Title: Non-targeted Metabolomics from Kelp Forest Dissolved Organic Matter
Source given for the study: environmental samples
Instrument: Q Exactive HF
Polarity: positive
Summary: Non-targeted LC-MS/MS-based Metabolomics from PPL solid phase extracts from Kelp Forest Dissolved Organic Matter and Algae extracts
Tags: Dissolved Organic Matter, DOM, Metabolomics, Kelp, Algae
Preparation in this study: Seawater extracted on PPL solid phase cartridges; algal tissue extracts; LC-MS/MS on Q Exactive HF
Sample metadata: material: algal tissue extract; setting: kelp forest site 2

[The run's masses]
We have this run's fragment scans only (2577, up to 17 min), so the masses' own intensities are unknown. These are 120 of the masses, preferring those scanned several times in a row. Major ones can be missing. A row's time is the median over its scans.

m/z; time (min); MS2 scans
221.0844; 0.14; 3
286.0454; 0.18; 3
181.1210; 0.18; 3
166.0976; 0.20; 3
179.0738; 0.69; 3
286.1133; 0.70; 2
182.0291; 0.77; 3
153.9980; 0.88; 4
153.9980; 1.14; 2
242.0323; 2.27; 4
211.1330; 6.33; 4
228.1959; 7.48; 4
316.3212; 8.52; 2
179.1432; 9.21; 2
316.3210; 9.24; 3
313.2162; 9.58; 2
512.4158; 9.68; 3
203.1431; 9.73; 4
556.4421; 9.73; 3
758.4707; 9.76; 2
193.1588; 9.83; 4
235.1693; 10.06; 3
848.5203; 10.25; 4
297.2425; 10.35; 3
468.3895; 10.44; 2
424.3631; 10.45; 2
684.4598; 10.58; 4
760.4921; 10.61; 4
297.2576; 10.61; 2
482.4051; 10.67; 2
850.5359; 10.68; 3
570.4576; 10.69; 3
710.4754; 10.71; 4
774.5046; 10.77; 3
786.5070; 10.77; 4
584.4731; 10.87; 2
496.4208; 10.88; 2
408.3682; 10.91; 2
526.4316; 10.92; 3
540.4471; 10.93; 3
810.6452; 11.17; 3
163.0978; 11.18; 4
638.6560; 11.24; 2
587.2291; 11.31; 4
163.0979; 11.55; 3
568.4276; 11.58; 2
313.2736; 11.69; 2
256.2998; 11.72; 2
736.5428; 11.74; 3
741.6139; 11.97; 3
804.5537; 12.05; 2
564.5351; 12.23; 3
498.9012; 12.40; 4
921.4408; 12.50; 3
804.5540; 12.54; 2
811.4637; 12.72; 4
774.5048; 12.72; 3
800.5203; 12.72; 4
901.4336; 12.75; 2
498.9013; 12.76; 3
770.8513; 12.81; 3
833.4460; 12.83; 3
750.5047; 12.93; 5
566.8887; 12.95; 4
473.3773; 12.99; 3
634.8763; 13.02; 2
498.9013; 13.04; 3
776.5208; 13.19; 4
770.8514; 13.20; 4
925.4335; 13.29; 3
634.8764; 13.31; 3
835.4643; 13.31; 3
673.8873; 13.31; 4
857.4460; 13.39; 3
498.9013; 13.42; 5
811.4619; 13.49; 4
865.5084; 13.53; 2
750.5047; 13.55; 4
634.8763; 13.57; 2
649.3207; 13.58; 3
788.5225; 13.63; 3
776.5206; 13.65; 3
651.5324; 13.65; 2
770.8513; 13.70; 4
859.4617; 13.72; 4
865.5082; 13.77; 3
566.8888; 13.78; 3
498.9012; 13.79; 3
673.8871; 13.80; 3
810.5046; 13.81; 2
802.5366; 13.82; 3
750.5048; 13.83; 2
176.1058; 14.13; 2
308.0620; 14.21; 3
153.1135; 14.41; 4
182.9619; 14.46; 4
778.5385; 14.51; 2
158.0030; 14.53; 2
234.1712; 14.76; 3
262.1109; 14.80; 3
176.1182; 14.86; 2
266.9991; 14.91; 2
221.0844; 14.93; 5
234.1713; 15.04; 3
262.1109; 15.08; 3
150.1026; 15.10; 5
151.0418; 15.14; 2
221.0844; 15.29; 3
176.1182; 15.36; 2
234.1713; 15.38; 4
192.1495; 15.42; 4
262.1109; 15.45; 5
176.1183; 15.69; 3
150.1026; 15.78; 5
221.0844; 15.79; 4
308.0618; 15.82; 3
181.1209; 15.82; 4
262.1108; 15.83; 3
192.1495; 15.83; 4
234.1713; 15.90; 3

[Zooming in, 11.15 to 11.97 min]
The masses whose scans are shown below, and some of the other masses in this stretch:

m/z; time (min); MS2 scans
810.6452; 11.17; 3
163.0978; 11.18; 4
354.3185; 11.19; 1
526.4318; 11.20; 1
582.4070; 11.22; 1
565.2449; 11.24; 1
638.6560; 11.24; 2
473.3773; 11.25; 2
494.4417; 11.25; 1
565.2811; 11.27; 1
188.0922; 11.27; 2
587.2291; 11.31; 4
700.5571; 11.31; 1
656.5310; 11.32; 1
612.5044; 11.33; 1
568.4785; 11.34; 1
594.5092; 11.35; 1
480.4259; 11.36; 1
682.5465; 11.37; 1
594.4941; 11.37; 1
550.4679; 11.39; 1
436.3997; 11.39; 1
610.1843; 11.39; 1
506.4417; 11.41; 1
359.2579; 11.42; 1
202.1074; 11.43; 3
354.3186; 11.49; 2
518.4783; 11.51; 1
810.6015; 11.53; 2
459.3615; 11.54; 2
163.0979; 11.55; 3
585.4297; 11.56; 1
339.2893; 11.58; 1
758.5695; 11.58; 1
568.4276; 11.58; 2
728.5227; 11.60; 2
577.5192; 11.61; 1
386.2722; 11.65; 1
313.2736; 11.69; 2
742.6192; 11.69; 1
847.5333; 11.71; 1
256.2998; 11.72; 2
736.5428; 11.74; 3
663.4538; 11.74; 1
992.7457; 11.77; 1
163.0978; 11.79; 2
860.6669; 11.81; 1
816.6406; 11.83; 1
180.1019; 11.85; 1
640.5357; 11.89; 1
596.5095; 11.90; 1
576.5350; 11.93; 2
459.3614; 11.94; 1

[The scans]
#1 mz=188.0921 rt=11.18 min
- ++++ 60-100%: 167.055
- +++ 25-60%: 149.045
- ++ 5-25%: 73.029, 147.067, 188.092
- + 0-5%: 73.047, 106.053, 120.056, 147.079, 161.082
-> Reads as siloxane background ion.

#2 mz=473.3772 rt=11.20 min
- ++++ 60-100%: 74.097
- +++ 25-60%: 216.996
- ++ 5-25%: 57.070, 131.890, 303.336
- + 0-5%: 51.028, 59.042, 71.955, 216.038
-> Low-mass fragments fit 74.097 C4H12N+, 57.070 C4H9+. Ranked ion formulas (unconfirmed): C26H53N2O3S+ 0.30. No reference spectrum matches.

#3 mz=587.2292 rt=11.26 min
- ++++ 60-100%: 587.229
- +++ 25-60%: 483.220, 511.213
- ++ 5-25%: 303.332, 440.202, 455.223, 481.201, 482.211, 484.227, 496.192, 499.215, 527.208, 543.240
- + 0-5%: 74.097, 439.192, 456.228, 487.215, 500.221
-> Ion C35H31N4O5+, likely [M+H]+ of C35H30N4O5; structure open.
Assigned peaks: 587.229 = precursor; 543.240 = C34H31N4O3+ loss of CO2; 499.215 = C32H27N4O2+ loss of C3H4O3; 496.192 = C34H26NO3+ loss of CH5N3O2; 483.220 = C32H27N4O+; 440.202 = C32H26NO+; 74.097 = C4H12N+

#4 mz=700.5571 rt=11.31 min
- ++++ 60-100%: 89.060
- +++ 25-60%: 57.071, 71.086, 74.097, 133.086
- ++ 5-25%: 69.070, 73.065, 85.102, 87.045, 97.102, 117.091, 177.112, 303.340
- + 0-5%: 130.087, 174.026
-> Composition C36H78NO11+; not identified further. Likely class: Organooxygen compounds.
Assigned peaks: 177.112 = C8H17O4+; 174.026 = C2H8NO8+; 133.086 = C6H13O3+; 117.091 = C6H13O2+; 97.102 = C7H13+; 89.060 = C4H9O2+; 87.045 = C4H7O2+; 85.102 = C6H13+; 73.065 = C4H9O+; 71.086 = C5H11+; 69.070 = C5H9+; 57.071 = C4H9+

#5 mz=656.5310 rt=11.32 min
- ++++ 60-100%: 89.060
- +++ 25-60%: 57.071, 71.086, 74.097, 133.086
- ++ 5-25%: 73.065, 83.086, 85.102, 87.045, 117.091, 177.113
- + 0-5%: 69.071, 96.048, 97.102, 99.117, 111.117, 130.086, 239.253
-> Composition C34H74NO10+; not identified further. Likely class: Organooxygen compounds.
Assigned peaks: 117.091 = C6H13O2+; 97.102 = C7H13+; 87.045 = C4H7O2+; 85.102 = C6H13+; 83.086 = C6H11+; 73.065 = C4H9O+; 71.086 = C5H11+; 57.071 = C4H9+

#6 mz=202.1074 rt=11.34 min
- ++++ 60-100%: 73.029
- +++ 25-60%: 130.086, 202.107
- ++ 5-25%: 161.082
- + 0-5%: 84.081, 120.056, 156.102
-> Composition C9H16NO4+; not identified further. Likely class: Carboxylic acids and derivatives.
Assigned peaks: 202.107 = precursor; 161.082 = C7H13O4+ loss of C2H3N; 130.086 = C6H12NO2+ loss of C3H4O2; 73.029 = C3H5O2+

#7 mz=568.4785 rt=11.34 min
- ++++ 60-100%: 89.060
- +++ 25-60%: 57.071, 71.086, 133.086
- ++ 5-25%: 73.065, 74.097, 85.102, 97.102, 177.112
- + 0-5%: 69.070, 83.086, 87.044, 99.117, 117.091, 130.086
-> Composition C30H66NO8+; not identified further. Likely class: Organooxygen compounds.
Assigned peaks: 97.102 = C7H13+; 85.102 = C6H13+; 73.065 = C4H9O+; 71.086 = C5H11+; 69.070 = C5H9+; 57.071 = C4H9+

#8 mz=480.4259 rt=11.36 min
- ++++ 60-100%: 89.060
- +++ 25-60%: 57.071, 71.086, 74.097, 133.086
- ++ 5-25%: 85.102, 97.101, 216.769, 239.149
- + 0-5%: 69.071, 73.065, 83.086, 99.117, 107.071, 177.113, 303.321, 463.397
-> Composition C26H58NO6+; not identified further.
Assigned peaks: 239.149 = C10H23O6+; 97.101 = C7H13+; 85.102 = C6H13+; 83.086 = C6H11+; 71.086 = C5H11+; 69.071 = C5H9+; 57.071 = C4H9+

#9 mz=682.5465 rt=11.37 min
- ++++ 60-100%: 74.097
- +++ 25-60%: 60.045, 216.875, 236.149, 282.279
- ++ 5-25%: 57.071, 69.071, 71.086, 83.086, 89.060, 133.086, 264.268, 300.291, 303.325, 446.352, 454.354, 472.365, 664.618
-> Composition C36H76NO10+; not identified further. This ion alone may not settle the call.
Assigned peaks: 300.291 = C18H38NO2+; 236.149 = C10H22NO5+; 83.086 = C6H11+; 74.097 = C4H12N+; 71.086 = C5H11+; 69.071 = C5H9+; 60.045 = C2H6NO+; 57.071 = C4H9+

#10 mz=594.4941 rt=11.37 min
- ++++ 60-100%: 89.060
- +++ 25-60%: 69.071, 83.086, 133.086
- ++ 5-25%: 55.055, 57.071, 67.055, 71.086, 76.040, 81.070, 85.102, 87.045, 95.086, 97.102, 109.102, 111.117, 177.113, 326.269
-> Composition C32H68NO8+; not identified further.
Assigned peaks: 111.117 = C8H15+; 109.102 = C8H13+; 97.102 = C7H13+; 95.086 = C7H11+; 87.045 = C4H7O2+; 85.102 = C6H13+; 83.086 = C6H11+; 81.070 = C6H9+; 71.086 = C5H11+; 69.071 = C5H9+; 67.055 = C5H7+; 57.071 = C4H9+; 55.055 = C4H7+

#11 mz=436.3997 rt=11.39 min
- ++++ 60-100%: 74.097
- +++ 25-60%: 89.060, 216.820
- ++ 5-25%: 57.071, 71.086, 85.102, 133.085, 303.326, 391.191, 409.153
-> Composition C24H54NO5+; not identified further. Likely class: Organooxygen compounds.
Assigned peaks: 85.102 = C6H13+; 71.086 = C5H11+; 57.071 = C4H9+

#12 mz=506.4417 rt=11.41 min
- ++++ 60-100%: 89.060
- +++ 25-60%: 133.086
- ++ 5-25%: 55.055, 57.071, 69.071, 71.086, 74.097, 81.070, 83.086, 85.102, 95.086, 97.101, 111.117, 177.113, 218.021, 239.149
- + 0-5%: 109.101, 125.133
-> Composition C28H60NO6+; not identified further. Likely class: Organooxygen compounds.
Assigned peaks: 239.149 = C10H23O6+; 111.117 = C8H15+; 109.101 = C8H13+; 97.101 = C7H13+; 95.086 = C7H11+; 85.102 = C6H13+; 83.086 = C6H11+; 81.070 = C6H9+; 71.086 = C5H11+; 69.071 = C5H9+; 57.071 = C4H9+; 55.055 = C4H7+

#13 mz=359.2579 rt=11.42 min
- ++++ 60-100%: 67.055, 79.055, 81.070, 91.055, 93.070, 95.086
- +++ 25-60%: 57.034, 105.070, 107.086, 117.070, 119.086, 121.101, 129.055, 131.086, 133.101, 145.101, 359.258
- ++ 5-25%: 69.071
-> Composition C23H35O3+; not identified further.
Assigned peaks: 359.258 = precursor; 145.101 = C11H13+; 133.101 = C10H13+; 131.086 = C10H11+; 129.055 = C6H9O3+; 121.101 = C9H13+; 119.086 = C9H11+; 117.070 = C9H9+; 107.086 = C8H11+; 105.070 = C8H9+; 95.086 = C7H11+; 93.070 = C7H9+; 91.055 = C7H7+; 81.070 = C6H9+; 79.055 = C6H7+; 69.071 = C5H9+; 67.055 = C5H7+; 57.034 = C3H5O+

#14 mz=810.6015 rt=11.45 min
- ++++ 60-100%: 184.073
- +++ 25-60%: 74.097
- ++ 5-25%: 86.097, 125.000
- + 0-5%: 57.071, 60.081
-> phosphatidylcholine; PC 38:4; C46H84NO8P; [M+H]+.
Assigned peaks: 184.073 = C5H15NO4P+; 125.000 = C2H6O4P+; 86.097 = C5H12N+; 74.097 = C4H12N+

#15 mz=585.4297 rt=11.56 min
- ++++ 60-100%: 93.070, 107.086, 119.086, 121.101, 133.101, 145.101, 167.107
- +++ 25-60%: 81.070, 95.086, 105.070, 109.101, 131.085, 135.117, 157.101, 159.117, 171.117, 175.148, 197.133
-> Level 3: C40H56O3 | [M+H]+ | Antheraxanthin or isomer | CC(C=CC=C(C)C=CC1=C(C)CC(O)CC1(C)C)=CC=CC=C(C)C=CC=C(C)C=CC12OC1(C)CC(O)CC2(C)C. Belongs to Prenol lipids.
Assigned peaks: 197.133 = C15H17+; 175.148 = C13H19+; 171.117 = C13H15+; 159.117 = C12H15+; 157.101 = C12H13+; 145.101 = C11H13+; 135.117 = C10H15+; 133.101 = C10H13+; 131.085 = C10H11+; 121.101 = C9H13+; 119.086 = C9H11+; 109.101 = C8H13+; 107.086 = C8H11+; 105.070 = C8H9+; 95.086 = C7H11+; 93.070 = C7H9+

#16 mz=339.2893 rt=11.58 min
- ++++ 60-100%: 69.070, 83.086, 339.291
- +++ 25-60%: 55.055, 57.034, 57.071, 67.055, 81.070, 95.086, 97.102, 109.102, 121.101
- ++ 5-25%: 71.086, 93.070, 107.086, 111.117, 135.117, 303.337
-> Composition C21H39O3+; not identified further. Likely class: Glycerolipids.
Assigned peaks: 339.291 = precursor; 135.117 = C10H15+; 121.101 = C9H13+; 111.117 = C8H15+; 109.102 = C8H13+; 107.086 = C8H11+; 97.102 = C7H13+; 95.086 = C7H11+; 93.070 = C7H9+; 83.086 = C6H11+; 81.070 = C6H9+; 71.086 = C5H11+; 69.070 = C5H9+; 67.055 = C5H7+; 57.071 = C4H9+; 57.034 = C3H5O+; 55.055 = C4H7+

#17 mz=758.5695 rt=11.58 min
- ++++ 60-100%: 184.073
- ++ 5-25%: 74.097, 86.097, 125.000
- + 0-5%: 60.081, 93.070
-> Level 3: PC 34:2 | C42H80NO8P | [M+H]+.
Assigned peaks: 184.073 = C5H15NO4P+; 125.000 = C2H6O4P+; 86.097 = C5H12N+; 74.097 = C4H12N+

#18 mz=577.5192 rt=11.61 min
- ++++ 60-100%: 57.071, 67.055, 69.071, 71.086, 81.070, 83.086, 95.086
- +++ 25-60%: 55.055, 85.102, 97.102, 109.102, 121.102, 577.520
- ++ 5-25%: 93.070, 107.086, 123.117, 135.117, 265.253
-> Composition C37H69O4+; not identified further. Likely class: Glycerolipids.
Assigned peaks: 577.520 = precursor; 265.253 = C18H33O+; 135.117 = C10H15+; 123.117 = C9H15+; 121.102 = C9H13+; 109.102 = C8H13+; 107.086 = C8H11+; 97.102 = C7H13+; 95.086 = C7H11+; 93.070 = C7H9+; 85.102 = C6H13+; 83.086 = C6H11+; 81.070 = C6H9+; 71.086 = C5H11+; 69.071 = C5H9+; 67.055 = C5H7+; 57.071 = C4H9+; 55.055 = C4H7+

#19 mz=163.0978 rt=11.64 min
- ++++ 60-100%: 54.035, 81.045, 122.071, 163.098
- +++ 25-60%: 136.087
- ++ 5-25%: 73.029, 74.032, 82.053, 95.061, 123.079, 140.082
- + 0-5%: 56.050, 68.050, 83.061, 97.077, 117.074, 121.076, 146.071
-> Composition C8H11N4+; not identified further.
Assigned peaks: 163.098 = precursor; 136.087 = C7H10N3+ loss of HCN; 122.071 = C6H8N3+ loss of C2H3N; 95.061 = C5H7N2+ loss of C3H4N2; 81.045 = C4H5N2+ loss of C4H6N2; 54.035 = C3H4N+

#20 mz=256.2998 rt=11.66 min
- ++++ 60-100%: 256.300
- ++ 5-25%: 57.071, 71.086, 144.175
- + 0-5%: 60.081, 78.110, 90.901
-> Composition C17H38N+; not identified further. Likely class: Organonitrogen compounds.
Assigned peaks: 256.300 = precursor; 144.175 = C9H22N+; 71.086 = C5H11+; 60.081 = C3H10N+; 57.071 = C4H9+

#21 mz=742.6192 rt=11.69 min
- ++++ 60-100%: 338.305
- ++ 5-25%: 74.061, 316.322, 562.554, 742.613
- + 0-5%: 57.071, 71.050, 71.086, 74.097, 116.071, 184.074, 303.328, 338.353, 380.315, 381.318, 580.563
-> Ion formula probably C43H84NO8+.

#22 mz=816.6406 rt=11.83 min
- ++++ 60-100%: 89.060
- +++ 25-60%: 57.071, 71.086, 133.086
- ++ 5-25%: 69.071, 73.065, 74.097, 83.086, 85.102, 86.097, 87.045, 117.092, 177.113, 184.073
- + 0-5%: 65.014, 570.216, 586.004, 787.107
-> Ion C42H90NO13+, likely [M+NH4]+ of C42H86O13; structure open.
Structure candidates for C42H86O13 [M+NH4]+, most likely first: CCCCCCCCCCCCCCCCCCOCCOCCOCCOCCOCCOCCOCCOCCOCCOCCOCCOCCO, p=0.49; something else, p=0.51
Assigned peaks: 177.113 = C8H17O4+; 133.086 = C6H13O3+; 117.092 = C6H13O2+; 89.060 = C4H9O2+; 87.045 = C4H7O2+; 85.102 = C6H13+; 83.086 = C6H11+; 73.065 = C4H9O+; 71.086 = C5H11+; 69.071 = C5H9+; 57.071 = C4H9+

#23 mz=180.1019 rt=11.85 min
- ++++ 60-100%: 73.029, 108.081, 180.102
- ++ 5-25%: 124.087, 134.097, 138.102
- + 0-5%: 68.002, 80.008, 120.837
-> Composition C10H14NO2+; not identified further.
Assigned peaks: 180.102 = precursor; 134.097 = C9H12N+ loss of CH2O2; 108.081 = C7H10N+ loss of C3H4O2; 73.029 = C3H5O2+

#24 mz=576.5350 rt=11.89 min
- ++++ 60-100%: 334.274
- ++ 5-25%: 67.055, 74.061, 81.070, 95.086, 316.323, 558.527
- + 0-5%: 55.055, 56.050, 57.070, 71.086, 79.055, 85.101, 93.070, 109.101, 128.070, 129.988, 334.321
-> Ion formula probably C37H70NO3+.

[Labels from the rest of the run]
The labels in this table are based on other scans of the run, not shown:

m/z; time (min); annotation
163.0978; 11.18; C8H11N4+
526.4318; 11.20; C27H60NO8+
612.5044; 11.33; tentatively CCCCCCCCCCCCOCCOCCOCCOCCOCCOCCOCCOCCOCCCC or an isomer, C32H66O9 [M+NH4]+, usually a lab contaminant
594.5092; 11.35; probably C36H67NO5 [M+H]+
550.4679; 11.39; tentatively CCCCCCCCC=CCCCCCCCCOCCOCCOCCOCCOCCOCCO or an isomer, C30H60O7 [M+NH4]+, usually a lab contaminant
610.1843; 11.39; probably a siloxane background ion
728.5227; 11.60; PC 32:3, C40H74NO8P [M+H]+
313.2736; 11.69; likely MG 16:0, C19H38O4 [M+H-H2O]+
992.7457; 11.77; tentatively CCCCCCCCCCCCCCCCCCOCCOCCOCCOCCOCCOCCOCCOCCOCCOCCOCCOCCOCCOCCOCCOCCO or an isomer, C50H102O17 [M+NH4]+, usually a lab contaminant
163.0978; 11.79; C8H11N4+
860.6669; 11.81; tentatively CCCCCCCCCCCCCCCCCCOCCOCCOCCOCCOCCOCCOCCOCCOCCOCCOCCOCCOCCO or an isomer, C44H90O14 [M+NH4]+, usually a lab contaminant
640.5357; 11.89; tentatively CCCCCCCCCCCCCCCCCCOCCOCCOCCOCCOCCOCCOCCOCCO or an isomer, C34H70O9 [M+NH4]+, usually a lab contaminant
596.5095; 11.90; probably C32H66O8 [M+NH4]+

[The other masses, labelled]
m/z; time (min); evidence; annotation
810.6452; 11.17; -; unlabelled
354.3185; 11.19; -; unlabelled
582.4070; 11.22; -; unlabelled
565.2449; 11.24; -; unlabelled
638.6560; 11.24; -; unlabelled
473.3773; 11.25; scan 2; unlabelled
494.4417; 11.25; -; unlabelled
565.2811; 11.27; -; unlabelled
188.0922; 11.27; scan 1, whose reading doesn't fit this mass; unlabelled
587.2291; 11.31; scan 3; probably C35H30N4O5 [M+H]+
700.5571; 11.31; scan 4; C36H78NO11+, in a PEG-type series, so probably a contaminant
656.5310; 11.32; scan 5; C34H74NO10+, in a PEG-type series, so probably a contaminant
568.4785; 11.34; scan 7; C30H66NO8+, in a PEG-type series, so probably a contaminant
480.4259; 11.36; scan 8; C26H58NO6+, in a PEG-type series, so probably a contaminant
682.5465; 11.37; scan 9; probably C36H76NO10+
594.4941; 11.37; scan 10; C32H68NO8+
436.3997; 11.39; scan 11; C24H54NO5+, in a PEG-type series, so probably a contaminant
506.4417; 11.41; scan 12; C28H60NO6+
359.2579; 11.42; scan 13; C23H35O3+
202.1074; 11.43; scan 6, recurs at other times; C9H16NO4+ (perhaps background, or a peak's tail)
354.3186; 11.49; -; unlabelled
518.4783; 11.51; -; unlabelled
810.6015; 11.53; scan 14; PC 38:4, C46H84NO8P [M+H]+
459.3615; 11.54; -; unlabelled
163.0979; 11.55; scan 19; C8H11N4+
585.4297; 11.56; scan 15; tentatively Antheraxanthin or an isomer, C40H56O3 [M+H]+
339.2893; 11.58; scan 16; C21H39O3+
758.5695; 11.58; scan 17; PC 34:2, C42H80NO8P [M+H]+
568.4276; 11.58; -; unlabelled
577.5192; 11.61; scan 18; C37H69O4+
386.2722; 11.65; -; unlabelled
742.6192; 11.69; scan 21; tentatively C43H84NO8+
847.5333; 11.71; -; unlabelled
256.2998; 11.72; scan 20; C17H38N+
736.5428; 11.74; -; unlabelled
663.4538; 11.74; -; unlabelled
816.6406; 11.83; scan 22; probably C42H86O13 [M+NH4]+
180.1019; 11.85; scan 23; C10H14NO2+
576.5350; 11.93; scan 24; tentatively C37H70NO3+
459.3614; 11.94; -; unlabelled